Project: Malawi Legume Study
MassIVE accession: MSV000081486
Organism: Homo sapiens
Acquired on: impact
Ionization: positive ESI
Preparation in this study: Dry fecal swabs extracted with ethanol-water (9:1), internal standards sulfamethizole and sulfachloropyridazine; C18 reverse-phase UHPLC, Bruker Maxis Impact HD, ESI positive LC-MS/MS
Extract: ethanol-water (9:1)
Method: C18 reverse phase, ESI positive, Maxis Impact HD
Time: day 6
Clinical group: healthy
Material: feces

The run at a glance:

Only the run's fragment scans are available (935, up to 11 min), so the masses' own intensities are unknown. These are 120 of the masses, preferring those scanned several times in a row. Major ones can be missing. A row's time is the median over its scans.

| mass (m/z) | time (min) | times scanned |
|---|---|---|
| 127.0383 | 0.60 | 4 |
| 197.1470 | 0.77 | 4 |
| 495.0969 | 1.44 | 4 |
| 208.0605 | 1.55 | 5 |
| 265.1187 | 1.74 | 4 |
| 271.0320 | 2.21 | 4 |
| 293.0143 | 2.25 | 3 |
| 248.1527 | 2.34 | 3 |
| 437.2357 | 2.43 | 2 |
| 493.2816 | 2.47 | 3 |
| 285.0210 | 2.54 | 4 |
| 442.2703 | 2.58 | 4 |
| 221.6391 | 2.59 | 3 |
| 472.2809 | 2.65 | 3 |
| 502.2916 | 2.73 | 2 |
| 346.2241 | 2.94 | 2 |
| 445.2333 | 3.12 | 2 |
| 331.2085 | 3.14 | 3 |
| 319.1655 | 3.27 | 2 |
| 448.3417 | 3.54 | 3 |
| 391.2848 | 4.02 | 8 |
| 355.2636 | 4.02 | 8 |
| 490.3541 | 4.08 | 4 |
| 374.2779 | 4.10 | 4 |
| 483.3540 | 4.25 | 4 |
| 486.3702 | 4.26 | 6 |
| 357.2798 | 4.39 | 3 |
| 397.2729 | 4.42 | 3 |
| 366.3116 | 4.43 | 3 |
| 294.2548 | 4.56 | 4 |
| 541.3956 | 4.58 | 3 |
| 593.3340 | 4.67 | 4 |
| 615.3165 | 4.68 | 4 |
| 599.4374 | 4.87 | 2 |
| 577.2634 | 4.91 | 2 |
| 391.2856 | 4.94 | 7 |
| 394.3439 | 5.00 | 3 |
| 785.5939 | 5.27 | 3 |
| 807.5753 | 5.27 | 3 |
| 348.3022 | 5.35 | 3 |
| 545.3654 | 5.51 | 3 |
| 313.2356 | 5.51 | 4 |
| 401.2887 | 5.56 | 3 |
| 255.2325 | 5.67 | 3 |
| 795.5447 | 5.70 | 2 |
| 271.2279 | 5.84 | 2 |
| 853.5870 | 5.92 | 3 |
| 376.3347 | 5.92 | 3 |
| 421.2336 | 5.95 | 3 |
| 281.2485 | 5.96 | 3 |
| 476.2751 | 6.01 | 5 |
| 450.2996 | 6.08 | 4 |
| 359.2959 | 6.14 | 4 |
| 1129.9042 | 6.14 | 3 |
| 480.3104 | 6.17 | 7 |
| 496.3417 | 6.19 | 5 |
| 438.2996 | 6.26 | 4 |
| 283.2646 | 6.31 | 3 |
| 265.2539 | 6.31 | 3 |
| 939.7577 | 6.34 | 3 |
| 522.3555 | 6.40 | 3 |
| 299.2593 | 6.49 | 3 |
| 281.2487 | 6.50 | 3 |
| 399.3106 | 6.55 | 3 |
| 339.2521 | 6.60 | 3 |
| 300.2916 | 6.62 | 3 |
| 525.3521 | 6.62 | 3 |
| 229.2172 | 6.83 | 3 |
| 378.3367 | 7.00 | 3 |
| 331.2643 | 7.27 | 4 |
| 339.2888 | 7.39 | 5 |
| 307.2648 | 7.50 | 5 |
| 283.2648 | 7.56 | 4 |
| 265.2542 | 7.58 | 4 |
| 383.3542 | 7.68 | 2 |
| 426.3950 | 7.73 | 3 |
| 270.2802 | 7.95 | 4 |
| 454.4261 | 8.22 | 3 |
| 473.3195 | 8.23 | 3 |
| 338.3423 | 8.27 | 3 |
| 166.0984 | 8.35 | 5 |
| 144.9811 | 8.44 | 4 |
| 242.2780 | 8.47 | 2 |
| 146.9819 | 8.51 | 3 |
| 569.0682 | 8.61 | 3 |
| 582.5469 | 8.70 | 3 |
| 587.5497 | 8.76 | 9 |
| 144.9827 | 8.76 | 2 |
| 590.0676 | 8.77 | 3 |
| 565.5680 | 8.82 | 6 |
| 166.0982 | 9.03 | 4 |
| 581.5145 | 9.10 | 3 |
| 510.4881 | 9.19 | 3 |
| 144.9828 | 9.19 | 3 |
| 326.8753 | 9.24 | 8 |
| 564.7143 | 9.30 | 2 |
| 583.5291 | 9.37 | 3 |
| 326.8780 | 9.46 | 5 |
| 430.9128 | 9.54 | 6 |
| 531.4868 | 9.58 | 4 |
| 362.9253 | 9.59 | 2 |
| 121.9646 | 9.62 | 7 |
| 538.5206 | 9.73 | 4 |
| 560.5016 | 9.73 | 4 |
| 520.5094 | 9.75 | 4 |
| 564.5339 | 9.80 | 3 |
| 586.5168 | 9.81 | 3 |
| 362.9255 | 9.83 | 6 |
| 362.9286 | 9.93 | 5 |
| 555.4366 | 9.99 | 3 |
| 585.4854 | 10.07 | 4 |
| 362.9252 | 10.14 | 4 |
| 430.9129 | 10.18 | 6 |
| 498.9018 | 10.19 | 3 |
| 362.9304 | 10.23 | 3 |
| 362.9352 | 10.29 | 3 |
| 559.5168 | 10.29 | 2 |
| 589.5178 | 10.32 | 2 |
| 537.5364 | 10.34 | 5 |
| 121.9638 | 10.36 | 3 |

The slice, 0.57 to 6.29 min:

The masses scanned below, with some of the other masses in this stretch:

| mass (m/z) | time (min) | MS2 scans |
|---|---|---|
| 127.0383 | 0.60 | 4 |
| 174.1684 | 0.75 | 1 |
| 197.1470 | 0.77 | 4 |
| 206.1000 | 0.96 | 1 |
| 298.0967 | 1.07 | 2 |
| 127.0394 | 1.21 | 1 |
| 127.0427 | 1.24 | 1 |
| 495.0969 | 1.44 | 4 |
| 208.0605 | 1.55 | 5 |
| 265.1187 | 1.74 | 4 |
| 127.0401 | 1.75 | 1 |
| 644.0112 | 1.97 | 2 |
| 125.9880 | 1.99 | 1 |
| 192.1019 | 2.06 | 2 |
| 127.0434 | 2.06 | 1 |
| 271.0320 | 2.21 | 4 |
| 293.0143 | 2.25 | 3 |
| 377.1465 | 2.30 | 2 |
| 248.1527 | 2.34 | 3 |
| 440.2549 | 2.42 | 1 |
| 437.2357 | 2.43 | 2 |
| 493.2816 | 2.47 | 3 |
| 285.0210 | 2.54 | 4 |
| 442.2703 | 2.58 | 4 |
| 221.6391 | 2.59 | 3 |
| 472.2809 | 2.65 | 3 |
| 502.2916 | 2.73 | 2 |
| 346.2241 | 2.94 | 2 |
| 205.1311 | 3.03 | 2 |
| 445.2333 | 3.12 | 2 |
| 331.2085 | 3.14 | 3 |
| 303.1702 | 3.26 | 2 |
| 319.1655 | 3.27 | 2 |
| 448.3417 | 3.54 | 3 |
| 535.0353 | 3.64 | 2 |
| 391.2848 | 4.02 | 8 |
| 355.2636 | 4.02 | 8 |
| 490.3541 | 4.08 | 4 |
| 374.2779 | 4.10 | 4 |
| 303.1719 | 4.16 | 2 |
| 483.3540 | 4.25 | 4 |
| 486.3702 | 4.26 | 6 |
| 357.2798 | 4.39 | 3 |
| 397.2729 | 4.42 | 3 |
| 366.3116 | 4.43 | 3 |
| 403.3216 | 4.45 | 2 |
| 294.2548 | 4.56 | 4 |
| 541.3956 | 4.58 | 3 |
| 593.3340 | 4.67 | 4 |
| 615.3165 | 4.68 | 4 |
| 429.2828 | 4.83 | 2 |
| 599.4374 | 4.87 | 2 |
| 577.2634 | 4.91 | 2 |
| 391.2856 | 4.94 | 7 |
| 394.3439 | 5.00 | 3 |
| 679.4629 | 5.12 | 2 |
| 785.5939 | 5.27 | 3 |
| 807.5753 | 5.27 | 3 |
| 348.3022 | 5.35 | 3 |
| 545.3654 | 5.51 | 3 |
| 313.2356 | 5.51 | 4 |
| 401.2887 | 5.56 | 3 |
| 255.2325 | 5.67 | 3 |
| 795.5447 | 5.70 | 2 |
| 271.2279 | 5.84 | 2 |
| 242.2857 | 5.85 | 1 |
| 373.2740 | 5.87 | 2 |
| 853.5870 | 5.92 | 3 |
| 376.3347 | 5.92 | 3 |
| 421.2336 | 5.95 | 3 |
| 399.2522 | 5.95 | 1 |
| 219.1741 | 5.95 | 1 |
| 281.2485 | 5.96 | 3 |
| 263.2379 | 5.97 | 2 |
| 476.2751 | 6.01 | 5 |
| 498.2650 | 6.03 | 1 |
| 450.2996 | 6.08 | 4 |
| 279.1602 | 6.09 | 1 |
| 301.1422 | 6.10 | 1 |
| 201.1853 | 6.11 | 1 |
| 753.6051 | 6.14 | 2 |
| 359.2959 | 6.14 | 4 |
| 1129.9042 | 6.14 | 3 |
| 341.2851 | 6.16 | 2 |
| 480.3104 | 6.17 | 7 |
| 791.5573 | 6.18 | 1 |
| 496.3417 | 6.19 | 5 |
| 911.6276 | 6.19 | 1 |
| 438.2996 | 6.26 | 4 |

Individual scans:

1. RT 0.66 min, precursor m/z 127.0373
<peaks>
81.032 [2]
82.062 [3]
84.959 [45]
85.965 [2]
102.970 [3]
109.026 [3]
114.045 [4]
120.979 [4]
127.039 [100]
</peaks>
Likely inorganic or metal-containing ion. This scan alone may not settle the call. (p = 0.78)

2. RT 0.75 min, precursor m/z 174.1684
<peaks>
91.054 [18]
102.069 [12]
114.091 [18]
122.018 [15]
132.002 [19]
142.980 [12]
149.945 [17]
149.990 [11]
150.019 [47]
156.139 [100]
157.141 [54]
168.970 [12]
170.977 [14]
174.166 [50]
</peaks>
Losses from the precursor: NH3 to 157.141. No confident formula. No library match.

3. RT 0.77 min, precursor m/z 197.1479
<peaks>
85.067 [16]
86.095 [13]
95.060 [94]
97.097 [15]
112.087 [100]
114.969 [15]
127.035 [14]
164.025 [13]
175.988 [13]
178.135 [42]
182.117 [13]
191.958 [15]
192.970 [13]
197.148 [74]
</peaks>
No confident formula. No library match.

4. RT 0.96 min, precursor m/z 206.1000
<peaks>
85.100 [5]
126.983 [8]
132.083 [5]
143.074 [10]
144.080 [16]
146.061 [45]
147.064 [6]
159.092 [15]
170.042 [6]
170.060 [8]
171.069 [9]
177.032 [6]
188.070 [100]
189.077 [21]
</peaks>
No confident formula. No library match.

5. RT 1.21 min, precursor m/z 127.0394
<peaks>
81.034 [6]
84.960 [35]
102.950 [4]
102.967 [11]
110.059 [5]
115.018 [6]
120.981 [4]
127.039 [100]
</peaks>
Tentative composition C6H7O3+.

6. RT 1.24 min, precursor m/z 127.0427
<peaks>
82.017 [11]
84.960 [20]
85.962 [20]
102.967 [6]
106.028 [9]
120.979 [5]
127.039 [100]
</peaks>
Likely inorganic or metal-containing ion. This scan alone may not settle the call. (p = 0.56)

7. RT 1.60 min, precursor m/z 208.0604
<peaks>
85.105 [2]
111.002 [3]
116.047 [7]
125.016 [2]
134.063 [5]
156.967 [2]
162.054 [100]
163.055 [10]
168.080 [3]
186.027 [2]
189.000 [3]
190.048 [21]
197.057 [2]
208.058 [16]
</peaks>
Ion C10H10NO4+, likely [M+H]+ of C10H9NO4; structure open. This scan alone may not settle the call. (p = 0.92).
Peak formulas, by exact mass:
  m/z 162.054 C9H8NO2+ (loss of CH2O2)

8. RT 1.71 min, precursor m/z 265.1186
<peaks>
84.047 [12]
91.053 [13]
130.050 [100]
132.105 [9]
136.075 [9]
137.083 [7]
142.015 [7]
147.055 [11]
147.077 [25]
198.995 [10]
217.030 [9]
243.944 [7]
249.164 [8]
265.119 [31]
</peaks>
Tentatively Phenylacetylglutamine, NC(=O)CCC(NC(=O)Cc1ccccc1)C(=O)O (C13H16N2O4, [M+H]+). (p = 0.56).
Peak formulas, by exact mass:
  m/z 265.119 C13H17N2O4+ precursor
  m/z 147.077 C5H11N2O3+ (loss of C8H6O)
  m/z 147.055 C8H7N2O+ (loss of C5H10O3)
  m/z 136.075 C8H10NO+ (loss of C5H7NO3)
  m/z 130.050 C5H8NO3+ (loss of C8H9NO)
Ranked candidates for C13H16N2O4 [M+H]+:
  Phenylacetylglutamine, NC(=O)CCC(NC(=O)Cc1ccccc1)C(=O)O: 56%
  none of these: 44%

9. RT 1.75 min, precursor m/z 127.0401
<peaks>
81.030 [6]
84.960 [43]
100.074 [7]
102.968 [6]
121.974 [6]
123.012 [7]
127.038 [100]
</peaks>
Likely inorganic or metal-containing ion. This scan alone may not settle the call. (p = 0.78)

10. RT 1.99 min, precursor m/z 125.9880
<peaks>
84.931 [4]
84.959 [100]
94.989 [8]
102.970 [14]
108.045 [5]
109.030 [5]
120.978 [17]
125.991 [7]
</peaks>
Likely inorganic or metal-containing ion. (p = 0.80)

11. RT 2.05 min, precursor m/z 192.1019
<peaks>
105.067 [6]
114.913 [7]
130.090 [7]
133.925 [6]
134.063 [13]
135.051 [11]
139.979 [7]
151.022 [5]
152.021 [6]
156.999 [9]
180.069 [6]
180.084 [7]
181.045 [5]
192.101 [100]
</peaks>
Composition C11H14NO2+; not identified further. This scan alone may not settle the call.

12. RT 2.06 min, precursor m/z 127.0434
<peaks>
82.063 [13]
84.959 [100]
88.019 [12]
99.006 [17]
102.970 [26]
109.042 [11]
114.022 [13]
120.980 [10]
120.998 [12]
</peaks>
Likely inorganic or metal-containing ion. This scan alone may not settle the call. (p = 0.67)

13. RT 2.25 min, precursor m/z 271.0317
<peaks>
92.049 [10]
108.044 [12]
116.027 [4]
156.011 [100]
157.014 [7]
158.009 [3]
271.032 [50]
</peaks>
[M+H]+, C9H10N4O2S2, Cc1nnc(NS(=O)(=O)c2ccc(N)cc2)s1, sulfamethizole [level 2].
Peak formulas, by exact mass:
  m/z 271.032 C9H11N4O2S2+ precursor
  m/z 158.009 C6H8NS2+ (loss of C3H3N3O2)
  m/z 156.011 C6H6NO2S+ from *S(=O)(=O)c1ccc(N)cc1
  m/z 116.027 C3H6N3S+ (loss of C6H5NO2S)
  m/z 108.044 C6H6NO+ (loss of C3H5N3OS2)
  m/z 92.049 C6H6N+ from *c1ccc(N)cc1

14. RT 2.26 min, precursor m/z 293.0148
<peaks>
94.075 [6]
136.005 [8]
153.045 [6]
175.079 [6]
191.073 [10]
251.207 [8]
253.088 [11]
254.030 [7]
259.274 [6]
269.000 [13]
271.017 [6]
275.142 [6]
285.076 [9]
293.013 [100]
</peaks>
Comes out with scan 13, and the two masses fit one molecule, C9H10N4O2S2, as [M+H]+ there and [M+Na]+ here. The ion is then C9H10N4NaO2S2+.

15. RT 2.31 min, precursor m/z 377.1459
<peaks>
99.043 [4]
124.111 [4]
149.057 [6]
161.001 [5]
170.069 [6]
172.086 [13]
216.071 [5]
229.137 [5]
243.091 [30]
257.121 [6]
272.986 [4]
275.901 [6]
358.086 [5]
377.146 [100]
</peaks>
Tentative composition C17H21N4O6+.

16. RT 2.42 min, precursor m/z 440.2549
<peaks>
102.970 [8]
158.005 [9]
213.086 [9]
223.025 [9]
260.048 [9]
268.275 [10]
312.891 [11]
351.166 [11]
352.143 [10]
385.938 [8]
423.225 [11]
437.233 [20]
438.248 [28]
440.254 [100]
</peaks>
Composition C25H34N3O4+; not identified further. This scan alone may not settle the call.

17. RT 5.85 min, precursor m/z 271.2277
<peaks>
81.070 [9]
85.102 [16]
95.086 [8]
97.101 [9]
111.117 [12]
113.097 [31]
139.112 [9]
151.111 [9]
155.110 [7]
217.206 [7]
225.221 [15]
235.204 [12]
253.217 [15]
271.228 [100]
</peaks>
Composition C16H31O3+; not identified further.

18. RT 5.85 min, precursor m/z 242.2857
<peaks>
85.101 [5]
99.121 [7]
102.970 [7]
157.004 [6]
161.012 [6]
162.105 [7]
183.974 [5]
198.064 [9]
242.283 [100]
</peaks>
Composition C16H36N+; not identified further. This scan alone may not settle the call.

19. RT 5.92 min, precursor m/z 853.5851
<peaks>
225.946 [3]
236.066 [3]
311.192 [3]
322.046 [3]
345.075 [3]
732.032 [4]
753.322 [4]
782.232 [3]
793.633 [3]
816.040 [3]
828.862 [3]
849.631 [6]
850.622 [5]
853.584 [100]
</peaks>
Tentative composition C42H86NaO15+. Another ion of the same compound would help confirm this.

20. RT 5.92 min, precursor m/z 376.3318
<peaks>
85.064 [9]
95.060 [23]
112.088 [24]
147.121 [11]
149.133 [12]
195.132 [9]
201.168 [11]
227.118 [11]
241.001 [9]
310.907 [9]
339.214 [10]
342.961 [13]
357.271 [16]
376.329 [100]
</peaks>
Small ions: 95.060 C5H7N2+. No confident formula. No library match.

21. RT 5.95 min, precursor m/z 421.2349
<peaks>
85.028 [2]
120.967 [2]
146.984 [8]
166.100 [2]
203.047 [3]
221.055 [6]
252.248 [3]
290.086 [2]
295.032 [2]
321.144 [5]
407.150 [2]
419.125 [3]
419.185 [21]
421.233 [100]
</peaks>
Tentative composition C18H39NaO7P+.

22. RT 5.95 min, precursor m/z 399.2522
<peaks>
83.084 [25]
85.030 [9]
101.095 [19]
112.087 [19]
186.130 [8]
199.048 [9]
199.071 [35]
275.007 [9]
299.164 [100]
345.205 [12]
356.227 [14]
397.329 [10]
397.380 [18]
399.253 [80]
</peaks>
Tentative composition C18H40O7P+.

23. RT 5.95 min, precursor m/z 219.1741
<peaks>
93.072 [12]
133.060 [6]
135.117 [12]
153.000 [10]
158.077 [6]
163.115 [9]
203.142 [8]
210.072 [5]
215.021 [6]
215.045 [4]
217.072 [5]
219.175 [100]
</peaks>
Composition C15H23O+; not identified further. This scan alone may not settle the call.

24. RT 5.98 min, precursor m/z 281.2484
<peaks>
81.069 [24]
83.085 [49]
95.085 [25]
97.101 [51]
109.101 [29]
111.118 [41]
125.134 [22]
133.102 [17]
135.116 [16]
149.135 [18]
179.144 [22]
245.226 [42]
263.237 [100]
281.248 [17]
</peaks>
Ion C18H33O2+, likely [M+H]+ of C18H32O2; structure open. (p = 0.83).
Peak formulas, by exact mass:
  m/z 281.248 C18H33O2+ precursor
  m/z 263.237 C18H31O+ (loss of H2O)
  m/z 245.226 C18H29+ (loss of 2 H2O)
  m/z 179.144 C12H19O+ (loss of C6H14O)
  m/z 135.116 C10H15+ (loss of C8H18O2)
  m/z 111.118 C8H15+ (loss of C10H18O2)
  m/z 109.101 C8H13+ (loss of C10H20O2)
  m/z 97.101 C7H13+ (loss of C11H20O2)
  m/z 95.085 C7H11+ (loss of C11H22O2)
  m/z 83.085 C6H11+ (loss of C12H22O2)
  m/z 81.069 C6H9+

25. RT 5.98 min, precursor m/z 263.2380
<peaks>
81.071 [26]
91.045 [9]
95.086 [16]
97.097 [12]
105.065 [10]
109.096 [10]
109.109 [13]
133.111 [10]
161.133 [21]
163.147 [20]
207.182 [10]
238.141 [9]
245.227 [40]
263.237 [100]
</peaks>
Composition C18H31O+; not identified further.

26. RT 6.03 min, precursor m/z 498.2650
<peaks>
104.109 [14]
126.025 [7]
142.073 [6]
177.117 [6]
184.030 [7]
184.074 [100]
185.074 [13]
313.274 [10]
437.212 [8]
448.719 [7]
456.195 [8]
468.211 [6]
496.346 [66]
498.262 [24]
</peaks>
No confident formula. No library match.

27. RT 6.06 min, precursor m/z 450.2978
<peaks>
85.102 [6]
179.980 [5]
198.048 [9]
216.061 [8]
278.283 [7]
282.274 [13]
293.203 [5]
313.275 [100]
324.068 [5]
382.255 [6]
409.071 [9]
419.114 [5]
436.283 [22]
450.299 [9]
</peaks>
Tentatively the lipid LPE O-17:2 (C22H44NO6P, [M+H]+). This scan alone may not settle the call. (p = 0.67).
Peak formulas, by exact mass:
  m/z 450.299 C22H45NO6P+ precursor
  m/z 436.283 C21H43NO6P+ (loss of CH2)
  m/z 313.275 C19H37O3+ (loss of C3H8NO3P)
  m/z 85.102 C6H13+

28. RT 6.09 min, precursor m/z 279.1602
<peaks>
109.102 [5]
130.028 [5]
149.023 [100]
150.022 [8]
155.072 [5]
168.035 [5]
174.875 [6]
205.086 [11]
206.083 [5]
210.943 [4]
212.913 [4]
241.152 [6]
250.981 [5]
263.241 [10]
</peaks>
Tentatively Dibutyl phthalate, CCCCOC(=O)c1ccccc1C(=O)OCCCC or a related isomer (C16H22O4, [M+H]+). (p = 0.55).
Peak formulas, by exact mass:
  m/z 205.086 C12H13O3+ (loss of C4H10O)
  m/z 149.023 C8H5O3+ (loss of C8H18O)
  m/z 109.102 C8H13+ (loss of C8H10O4)
Ranked candidates for C16H22O4 [M+H]+:
  Dibutyl phthalate, CCCCOC(=O)c1ccccc1C(=O)OCCCC: 22%
  Butyl isobutyl phthalate, CCCCOC(=O)c1ccccc1C(=O)OCC(C)C: 7%
  Diisobutyl phthalate, CC(C)COC(=O)c1ccccc1C(=O)OCC(C)C: 4%
  Octyl hydrogen phthalate, CCCCCCCCOC(=O)c1ccccc1C(=O)O: 4%
  none of these: 63%

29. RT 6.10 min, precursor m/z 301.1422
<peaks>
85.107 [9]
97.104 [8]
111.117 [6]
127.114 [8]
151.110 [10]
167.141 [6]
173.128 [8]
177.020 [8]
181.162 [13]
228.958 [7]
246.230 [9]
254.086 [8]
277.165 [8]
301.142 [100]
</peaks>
Comes out with scan 28, and together they fit one molecule, C16H22O4, as [M+H]+ there and [M+Na]+ here. That would make the ion C16H22NaO4+.

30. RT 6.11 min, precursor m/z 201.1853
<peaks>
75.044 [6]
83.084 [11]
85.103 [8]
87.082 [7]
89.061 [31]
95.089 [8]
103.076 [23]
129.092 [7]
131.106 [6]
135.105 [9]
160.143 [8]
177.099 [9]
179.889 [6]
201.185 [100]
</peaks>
Composition C12H25O2+; not identified further.

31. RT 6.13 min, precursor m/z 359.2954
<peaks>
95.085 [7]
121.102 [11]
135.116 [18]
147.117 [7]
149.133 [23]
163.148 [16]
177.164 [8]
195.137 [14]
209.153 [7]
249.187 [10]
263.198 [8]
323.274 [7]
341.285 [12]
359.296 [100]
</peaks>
Tentatively Lithocholic acid, CC(CCC(=O)O)C1CCC2C3CCC4CC(O)CCC4(C)C3CCC12C (C24H40O3, [M+H-H2O]+). (p = 0.52). Likely class: Steroids and steroid derivatives.
Peak formulas, by exact mass:
  m/z 359.296 C24H39O2+ precursor
  m/z 341.285 C24H37O+ (loss of H2O)
  m/z 323.274 C24H35+ (loss of 2 H2O)
  m/z 177.164 C13H21+ (loss of C11H18O2)
  m/z 163.148 C12H19+ (loss of C12H20O2)
  m/z 149.133 C11H17+
  m/z 147.117 C11H15+
  m/z 121.102 C9H13+
  m/z 95.085 C7H11+
Ranked candidates for C24H40O3 [M+H-H2O]+:
  Lithocholic acid, CC(CCC(=O)O)C1CCC2C3CCC4CC(O)CCC4(C)C3CCC12C: 52%
  CC(CCC(=O)O)C1CCC2C3CCC4(O)CCCCC4(C)C3CCC12C: 4%
  CC(CCC(=O)O)C1CCC2C3CCC4CCCC(O)C4(C)C3CCC12C: 4%
  none of these: 40%

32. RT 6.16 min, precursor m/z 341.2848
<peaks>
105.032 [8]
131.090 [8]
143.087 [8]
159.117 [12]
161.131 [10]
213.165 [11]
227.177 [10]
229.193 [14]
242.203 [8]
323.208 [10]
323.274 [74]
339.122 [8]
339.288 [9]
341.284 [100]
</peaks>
Composition C24H37O+; not identified further.

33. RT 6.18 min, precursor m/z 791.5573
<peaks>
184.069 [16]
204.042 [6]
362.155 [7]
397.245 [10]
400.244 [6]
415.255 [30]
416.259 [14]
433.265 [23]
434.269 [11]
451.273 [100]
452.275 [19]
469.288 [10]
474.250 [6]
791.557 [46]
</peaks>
Tentative composition C44H81NaO8P+. Another ion of the same compound would help confirm this.

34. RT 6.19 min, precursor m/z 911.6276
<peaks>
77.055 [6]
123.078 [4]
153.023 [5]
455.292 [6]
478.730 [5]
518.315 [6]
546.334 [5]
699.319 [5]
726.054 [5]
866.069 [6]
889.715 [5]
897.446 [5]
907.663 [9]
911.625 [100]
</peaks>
Composition C45H92NaO16+; not identified further. Another ion of the same compound would help confirm this.

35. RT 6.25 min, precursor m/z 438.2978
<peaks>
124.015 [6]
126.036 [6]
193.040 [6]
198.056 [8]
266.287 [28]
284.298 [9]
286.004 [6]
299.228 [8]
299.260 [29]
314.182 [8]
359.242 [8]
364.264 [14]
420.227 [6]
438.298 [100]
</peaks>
Tentative composition C21H45NO6P+.

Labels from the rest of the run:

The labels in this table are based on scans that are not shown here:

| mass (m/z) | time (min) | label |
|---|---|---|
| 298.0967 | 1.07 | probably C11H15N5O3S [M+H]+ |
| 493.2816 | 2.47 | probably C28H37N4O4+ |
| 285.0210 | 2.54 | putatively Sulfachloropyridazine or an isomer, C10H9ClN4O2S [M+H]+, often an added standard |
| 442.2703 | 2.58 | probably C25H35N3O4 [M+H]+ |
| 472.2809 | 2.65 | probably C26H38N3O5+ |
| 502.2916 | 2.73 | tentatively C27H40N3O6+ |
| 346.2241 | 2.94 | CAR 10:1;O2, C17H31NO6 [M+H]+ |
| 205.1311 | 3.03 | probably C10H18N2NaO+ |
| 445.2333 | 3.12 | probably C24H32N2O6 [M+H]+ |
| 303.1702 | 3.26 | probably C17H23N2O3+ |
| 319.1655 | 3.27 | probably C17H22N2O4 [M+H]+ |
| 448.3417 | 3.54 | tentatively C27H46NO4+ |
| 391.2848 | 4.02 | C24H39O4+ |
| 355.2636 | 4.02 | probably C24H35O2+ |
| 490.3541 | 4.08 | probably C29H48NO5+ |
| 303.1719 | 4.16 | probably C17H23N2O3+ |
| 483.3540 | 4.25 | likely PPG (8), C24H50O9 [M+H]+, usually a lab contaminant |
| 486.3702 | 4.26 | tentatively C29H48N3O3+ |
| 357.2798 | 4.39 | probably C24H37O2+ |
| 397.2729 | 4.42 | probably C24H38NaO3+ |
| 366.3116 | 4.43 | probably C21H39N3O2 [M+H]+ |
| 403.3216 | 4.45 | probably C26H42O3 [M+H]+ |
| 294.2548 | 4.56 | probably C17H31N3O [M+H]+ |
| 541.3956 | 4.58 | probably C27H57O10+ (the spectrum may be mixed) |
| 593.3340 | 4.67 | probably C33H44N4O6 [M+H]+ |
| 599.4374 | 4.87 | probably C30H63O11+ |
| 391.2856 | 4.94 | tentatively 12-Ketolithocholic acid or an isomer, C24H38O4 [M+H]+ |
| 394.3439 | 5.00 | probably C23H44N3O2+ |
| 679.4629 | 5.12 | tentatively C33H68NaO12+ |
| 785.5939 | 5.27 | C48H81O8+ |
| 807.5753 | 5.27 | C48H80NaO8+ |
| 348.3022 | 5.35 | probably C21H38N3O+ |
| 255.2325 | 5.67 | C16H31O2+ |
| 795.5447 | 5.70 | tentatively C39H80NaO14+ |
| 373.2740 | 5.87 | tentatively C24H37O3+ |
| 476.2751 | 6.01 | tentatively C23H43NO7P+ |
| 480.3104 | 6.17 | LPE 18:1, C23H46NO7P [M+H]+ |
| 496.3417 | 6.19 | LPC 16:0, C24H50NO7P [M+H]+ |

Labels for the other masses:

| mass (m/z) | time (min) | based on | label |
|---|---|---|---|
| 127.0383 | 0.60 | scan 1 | probably an inorganic or metal-containing ion |
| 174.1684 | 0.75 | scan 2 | unlabelled |
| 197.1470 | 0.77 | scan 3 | unlabelled |
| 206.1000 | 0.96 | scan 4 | unlabelled |
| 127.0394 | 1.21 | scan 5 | tentatively C6H7O3+ |
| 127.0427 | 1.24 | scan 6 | probably an inorganic or metal-containing ion |
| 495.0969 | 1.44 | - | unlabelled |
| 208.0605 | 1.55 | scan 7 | probably C10H9NO4 [M+H]+ |
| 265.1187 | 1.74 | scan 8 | tentatively Phenylacetylglutamine, C13H16N2O4 [M+H]+ |
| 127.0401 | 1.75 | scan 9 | probably an inorganic or metal-containing ion |
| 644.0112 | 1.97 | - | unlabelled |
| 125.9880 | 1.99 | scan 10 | probably an inorganic or metal-containing ion |
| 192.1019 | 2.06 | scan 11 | probably C11H14NO2+ |
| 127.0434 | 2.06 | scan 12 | probably an inorganic or metal-containing ion |
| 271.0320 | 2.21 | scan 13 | putatively sulfamethizole, C9H10N4O2S2 [M+H]+, often an added standard |
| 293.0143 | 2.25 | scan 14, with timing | probably [M+Na]+ of the molecule that gives 271.0320 (putatively sulfamethizole), often an added standard |
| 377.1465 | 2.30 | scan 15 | tentatively C17H21N4O6+ |
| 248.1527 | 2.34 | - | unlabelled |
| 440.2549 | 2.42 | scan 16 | probably C25H34N3O4+ |
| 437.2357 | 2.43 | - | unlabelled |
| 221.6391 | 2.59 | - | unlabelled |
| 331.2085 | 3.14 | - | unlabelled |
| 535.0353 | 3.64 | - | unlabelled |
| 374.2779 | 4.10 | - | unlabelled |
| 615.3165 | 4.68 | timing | probably [M+Na]+ of the molecule that gives 593.3340 (C33H44N4O6) |
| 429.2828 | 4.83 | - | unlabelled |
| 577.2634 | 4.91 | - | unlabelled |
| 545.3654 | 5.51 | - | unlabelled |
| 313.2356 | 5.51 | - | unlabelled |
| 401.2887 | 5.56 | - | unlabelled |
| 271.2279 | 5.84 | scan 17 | probably C16H31O3+ |
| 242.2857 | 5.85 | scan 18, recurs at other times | probably C16H36N+ (perhaps background, or a peak's tail) |
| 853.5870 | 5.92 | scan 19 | tentatively C42H86NaO15+ |
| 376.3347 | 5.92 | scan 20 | unlabelled |
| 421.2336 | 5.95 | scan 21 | tentatively C18H39NaO7P+ |
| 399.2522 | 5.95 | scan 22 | tentatively C18H40O7P+ |
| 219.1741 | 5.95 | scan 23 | probably C15H23O+ |
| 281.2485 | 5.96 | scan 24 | probably C18H32O2 [M+H]+ |
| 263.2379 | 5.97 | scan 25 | probably C18H31O+ |
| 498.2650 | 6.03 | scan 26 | unlabelled |
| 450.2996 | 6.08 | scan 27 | tentatively LPE O-17:2, C22H44NO6P [M+H]+ |
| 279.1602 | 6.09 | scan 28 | tentatively Dibutyl phthalate or an isomer, C16H22O4 [M+H]+, usually a lab contaminant |
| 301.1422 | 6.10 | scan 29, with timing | probably [M+Na]+ of the molecule that gives 279.1602 (tentatively Dibutyl phthalate or an isomer), usually a lab contaminant |
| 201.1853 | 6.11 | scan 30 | probably C12H25O2+ |
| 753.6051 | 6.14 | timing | probably [2M+H]+ of the molecule that gives 359.2959 (tentatively Lithocholic acid) |
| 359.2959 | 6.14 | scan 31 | tentatively Lithocholic acid, C24H40O3 [M+H-H2O]+ |
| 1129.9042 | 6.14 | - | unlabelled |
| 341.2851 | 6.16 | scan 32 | probably C24H37O+ |
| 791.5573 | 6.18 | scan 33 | tentatively C44H81NaO8P+ |
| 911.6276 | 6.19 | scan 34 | probably C45H92NaO16+ |
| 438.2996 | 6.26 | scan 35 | tentatively C21H45NO6P+ |

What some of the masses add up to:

- At 2.21 min, 2 masses probably come from one molecule, putatively sulfamethizole (C9H10N4O2S2), often an added standard: 271.0320 [M+H]+ and 293.0143 [M+Na]+.
- At 4.67 min, 2 masses probably come from one molecule, C33H44N4O6: 593.3340 [M+H]+ and 615.3165 [M+Na]+.
- At 6.09 min, 2 masses probably come from one molecule, tentatively Dibutyl phthalate or an isomer (C16H22O4), usually a lab contaminant: 279.1602 [M+H]+ and 301.1422 [M+Na]+.
- At 6.14 min, 2 masses probably come from one molecule, tentatively Lithocholic acid (C24H40O3): 359.2959 [M+H-H2O]+ and 753.6051 [2M+H]+.